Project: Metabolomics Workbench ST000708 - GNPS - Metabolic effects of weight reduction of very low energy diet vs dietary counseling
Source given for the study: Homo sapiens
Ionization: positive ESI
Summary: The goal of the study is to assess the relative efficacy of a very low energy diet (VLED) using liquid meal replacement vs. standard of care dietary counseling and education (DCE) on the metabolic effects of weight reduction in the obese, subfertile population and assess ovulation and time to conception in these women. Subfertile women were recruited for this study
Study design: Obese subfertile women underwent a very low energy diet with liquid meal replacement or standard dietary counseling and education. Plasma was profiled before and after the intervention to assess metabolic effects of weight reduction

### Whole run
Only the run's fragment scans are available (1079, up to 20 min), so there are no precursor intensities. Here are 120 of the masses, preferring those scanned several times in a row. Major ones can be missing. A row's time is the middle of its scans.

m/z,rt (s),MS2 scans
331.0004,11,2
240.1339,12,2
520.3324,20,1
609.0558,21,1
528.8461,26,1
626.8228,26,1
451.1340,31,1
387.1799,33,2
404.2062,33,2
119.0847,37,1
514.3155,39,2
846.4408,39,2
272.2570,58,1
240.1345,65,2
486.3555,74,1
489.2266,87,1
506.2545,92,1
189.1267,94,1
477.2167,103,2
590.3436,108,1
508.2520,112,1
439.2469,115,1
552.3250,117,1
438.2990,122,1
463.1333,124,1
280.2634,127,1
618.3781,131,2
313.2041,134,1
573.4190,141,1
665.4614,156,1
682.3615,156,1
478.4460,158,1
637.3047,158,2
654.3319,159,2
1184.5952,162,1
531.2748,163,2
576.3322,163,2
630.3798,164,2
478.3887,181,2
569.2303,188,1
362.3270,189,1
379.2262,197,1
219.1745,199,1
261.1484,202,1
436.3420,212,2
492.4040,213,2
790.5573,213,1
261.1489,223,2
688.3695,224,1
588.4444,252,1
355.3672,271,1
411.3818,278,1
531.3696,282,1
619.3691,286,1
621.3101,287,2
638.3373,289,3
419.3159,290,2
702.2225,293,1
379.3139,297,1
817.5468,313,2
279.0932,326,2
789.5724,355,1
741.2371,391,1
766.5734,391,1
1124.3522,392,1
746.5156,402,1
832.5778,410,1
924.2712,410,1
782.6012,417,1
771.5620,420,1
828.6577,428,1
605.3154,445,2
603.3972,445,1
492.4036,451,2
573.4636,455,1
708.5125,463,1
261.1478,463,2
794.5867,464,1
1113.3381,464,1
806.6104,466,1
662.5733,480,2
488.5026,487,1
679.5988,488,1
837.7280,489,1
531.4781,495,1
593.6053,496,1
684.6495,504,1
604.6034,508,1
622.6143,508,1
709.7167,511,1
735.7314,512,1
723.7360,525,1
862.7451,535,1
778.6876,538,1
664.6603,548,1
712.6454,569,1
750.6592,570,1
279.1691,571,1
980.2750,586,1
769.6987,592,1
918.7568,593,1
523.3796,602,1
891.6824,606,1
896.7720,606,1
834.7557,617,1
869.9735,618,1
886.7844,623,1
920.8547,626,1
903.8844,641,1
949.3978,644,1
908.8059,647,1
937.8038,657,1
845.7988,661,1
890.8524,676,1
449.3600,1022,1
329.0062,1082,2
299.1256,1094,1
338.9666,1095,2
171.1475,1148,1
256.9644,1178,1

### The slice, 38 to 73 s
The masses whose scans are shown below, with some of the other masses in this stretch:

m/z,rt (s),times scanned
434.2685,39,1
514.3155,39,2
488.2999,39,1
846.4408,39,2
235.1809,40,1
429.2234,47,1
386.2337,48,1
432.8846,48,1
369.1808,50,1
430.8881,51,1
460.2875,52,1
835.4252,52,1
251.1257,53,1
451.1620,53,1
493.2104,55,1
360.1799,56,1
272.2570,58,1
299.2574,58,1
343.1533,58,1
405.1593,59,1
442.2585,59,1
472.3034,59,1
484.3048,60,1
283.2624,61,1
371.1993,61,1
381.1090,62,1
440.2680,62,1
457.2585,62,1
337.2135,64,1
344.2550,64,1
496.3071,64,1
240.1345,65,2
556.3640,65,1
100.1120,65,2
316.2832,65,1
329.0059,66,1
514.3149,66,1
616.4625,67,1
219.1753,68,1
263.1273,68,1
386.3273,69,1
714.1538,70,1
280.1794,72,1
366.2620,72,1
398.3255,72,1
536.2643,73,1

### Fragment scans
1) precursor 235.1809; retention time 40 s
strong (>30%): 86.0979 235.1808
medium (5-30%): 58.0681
Likely formula C14H22N2O ([M+H]+, ion C14H23N2O+). Much of the strong signal is not assigned to this ion.

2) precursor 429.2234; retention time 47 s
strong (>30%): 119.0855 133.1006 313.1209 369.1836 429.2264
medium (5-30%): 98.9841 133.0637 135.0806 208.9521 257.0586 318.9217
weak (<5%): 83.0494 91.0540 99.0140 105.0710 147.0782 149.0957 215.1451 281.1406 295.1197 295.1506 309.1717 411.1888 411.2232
Low-mass fragments fit 135.0806 C9H11O+, 133.1006 C10H13+, 119.0855 C9H11+, 91.0540 C7H7+, 83.0494 C5H7O+.

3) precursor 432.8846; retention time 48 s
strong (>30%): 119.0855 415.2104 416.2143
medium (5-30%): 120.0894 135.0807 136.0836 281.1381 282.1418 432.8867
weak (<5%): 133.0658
Reads as inorganic or metal-containing ion. This scan alone may not settle the call.

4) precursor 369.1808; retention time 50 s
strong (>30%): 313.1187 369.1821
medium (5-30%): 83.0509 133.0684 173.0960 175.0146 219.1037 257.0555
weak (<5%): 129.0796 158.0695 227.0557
Neutral losses: C4H8 to 313.1187. Peaks explained: 313.1187 C17H17N2O4+, 257.0555 C13H9N2O4+, 173.0960 C12H13O+. Tentative composition C21H25N2O4+.

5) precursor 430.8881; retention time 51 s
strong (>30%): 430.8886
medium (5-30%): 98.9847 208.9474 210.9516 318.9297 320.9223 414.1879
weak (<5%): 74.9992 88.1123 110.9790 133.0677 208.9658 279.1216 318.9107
Reads as inorganic or metal-containing ion.

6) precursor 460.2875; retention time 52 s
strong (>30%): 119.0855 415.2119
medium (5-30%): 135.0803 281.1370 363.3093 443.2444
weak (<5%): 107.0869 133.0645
Low-mass fragments fit 119.0855 C9H11+. Candidate ion formulas, none certain: C30H38NO3+, score 0.08.

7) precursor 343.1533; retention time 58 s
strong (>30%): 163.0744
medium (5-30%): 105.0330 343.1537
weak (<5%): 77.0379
Assigned product ions: 163.0744 C10H11O2+, 105.0330 C7H5O+, 77.0379 C6H5+. Tentatively Di(propylene glycol) dibenzoate, CC(COCC(C)OC(=O)c1ccccc1)OC(=O)c1ccccc1 (C20H22O5, [M+H]+).
Ranked candidates for C20H22O5 [M+H]+:
Di(propylene glycol) dibenzoate, CC(COCC(C)OC(=O)c1ccccc1)OC(=O)c1ccccc1: 0.69
2-(2-benzoyloxypropoxy)propyl benzoate, CC(COC(=O)c1ccccc1)OCC(C)OC(=O)c1ccccc1: 0.09
3-(3-benzoyloxypropoxy)propyl benzoate, O=C(OCCCOCCCOC(=O)c1ccccc1)c1ccccc1: 0.08
2-(1-benzoyloxypropan-2-yloxy)propyl benzoate, CC(COC(=O)c1ccccc1)OC(C)COC(=O)c1ccccc1: 0.08
none of these: 0.06

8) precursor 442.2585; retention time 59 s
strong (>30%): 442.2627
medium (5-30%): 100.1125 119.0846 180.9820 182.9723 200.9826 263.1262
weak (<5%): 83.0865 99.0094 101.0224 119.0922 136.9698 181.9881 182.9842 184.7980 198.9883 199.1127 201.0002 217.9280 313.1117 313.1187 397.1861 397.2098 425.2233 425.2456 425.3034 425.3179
Low-mass fragments fit 119.0846 C9H11+, 100.1125 C6H14N+.

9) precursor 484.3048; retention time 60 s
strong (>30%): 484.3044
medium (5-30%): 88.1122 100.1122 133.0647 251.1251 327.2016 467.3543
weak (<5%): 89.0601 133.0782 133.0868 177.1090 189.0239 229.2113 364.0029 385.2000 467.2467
Low-mass fragments fit 100.1122 C6H14N+, 89.0601 C4H9O2+, 88.1122 C5H14N+.

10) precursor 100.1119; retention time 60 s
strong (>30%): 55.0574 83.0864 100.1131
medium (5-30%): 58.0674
The ion is C6H14N+. This scan alone may not settle the call.

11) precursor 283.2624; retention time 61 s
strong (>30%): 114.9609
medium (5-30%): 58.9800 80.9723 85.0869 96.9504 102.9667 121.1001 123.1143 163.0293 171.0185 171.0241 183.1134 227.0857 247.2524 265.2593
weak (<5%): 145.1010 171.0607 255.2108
Tentative composition C18H35O2+. This scan alone may not settle the call.

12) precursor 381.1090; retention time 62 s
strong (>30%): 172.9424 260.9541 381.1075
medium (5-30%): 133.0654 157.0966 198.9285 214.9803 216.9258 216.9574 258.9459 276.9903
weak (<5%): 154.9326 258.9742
Elutes with scan 7, and the two masses fit one molecule, C20H22O5, as [M+H]+ there and [M+K]+ here. That would make the ion C20H22KO5+.

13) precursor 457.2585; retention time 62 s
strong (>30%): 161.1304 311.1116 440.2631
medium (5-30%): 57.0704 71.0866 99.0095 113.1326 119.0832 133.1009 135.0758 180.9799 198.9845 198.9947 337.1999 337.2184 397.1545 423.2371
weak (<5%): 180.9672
Low-mass fragments fit 133.1009 C10H13+, 113.1326 C8H17+, 57.0704 C4H9+.

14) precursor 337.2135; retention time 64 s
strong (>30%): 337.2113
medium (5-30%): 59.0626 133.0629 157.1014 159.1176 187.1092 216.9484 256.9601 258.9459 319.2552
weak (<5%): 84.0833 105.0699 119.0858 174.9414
Tentative composition C18H34KO3+. This ion alone may not settle the call.

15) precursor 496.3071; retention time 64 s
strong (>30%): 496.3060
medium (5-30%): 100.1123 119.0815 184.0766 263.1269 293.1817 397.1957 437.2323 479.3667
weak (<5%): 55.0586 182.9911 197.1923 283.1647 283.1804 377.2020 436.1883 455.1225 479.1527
Neutral losses: C3H9N to 437.2323. Low-mass fragments fit 119.0815 C4H11N2O2+, 100.1123 C6H14N+.

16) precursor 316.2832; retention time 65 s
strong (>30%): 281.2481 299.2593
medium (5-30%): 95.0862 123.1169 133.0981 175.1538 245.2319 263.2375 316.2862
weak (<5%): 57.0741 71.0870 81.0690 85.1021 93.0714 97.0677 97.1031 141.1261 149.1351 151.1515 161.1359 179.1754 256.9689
Candidate ion formulas, none certain: C18H38NO3+, score 0.71. Under C18H38NO3+: peaks explained: 299.2593 C18H35O3+, 281.2481 C18H33O2+.

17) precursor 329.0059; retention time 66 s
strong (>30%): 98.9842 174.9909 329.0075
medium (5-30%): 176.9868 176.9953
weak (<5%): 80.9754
Tentative composition C9H19Cl3O4P+. What was isolated is the M+2 isotope of that ion.

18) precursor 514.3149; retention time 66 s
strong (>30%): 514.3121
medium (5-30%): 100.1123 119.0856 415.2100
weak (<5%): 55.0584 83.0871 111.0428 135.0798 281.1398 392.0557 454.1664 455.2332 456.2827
Low-mass fragments fit 119.0856 C9H11+, 100.1123 C6H14N+. Candidate ion formulas, none certain: C30H44NO6+, score 0.09.

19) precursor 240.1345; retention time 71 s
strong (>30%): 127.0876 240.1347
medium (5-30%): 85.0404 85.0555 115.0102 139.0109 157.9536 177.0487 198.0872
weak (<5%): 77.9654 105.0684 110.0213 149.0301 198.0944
Neutral losses: C3H6 to 198.0872. Low-mass fragments fit 85.0404 C3H5N2O+.

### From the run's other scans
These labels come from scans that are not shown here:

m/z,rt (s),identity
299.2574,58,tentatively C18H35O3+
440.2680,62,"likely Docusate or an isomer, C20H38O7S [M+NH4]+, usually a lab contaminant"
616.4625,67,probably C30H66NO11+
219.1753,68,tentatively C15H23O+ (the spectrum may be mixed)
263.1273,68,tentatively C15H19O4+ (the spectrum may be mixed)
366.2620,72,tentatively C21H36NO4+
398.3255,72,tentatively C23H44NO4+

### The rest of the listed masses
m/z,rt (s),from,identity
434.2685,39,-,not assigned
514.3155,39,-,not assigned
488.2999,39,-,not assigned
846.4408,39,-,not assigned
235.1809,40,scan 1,probably C14H22N2O [M+H]+ (the spectrum may be mixed)
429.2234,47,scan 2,not assigned
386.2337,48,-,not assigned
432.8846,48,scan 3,probably an inorganic or metal-containing ion
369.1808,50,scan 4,tentatively C21H25N2O4+
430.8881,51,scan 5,probably an inorganic or metal-containing ion
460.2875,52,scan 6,not assigned
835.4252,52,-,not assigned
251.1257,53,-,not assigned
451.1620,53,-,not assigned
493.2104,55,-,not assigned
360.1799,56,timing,"probably [M+NH4]+ of the molecule that gives 343.1533 (tentatively Di(propylene glycol) dibenzoate), usually a lab contaminant"
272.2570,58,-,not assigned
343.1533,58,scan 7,"tentatively Di(propylene glycol) dibenzoate, C20H22O5 [M+H]+, usually a lab contaminant"
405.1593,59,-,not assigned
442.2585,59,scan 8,not assigned
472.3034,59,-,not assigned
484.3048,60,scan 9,not assigned
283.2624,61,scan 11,tentatively C18H35O2+
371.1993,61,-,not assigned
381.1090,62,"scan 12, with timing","probably [M+K]+ of the molecule that gives 343.1533 (tentatively Di(propylene glycol) dibenzoate), usually a lab contaminant"
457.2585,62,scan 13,not assigned
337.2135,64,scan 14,tentatively C18H34KO3+
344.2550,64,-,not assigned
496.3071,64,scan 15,not assigned
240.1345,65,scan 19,not assigned
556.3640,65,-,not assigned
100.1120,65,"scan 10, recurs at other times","probably C6H14N+ (perhaps background, or a peak's tail)"
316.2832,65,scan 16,not assigned
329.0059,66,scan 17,perhaps an isotope peak of C9H19Cl3O4P+
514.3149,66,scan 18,not assigned
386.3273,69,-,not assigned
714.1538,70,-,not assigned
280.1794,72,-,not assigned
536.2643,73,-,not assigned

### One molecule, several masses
- At 58 s, 3 masses probably come from one molecule, tentatively Di(propylene glycol) dibenzoate (C20H22O5), usually a lab contaminant: 343.1533 [M+H]+, 360.1799 [M+NH4]+ and 381.1090 [M+K]+.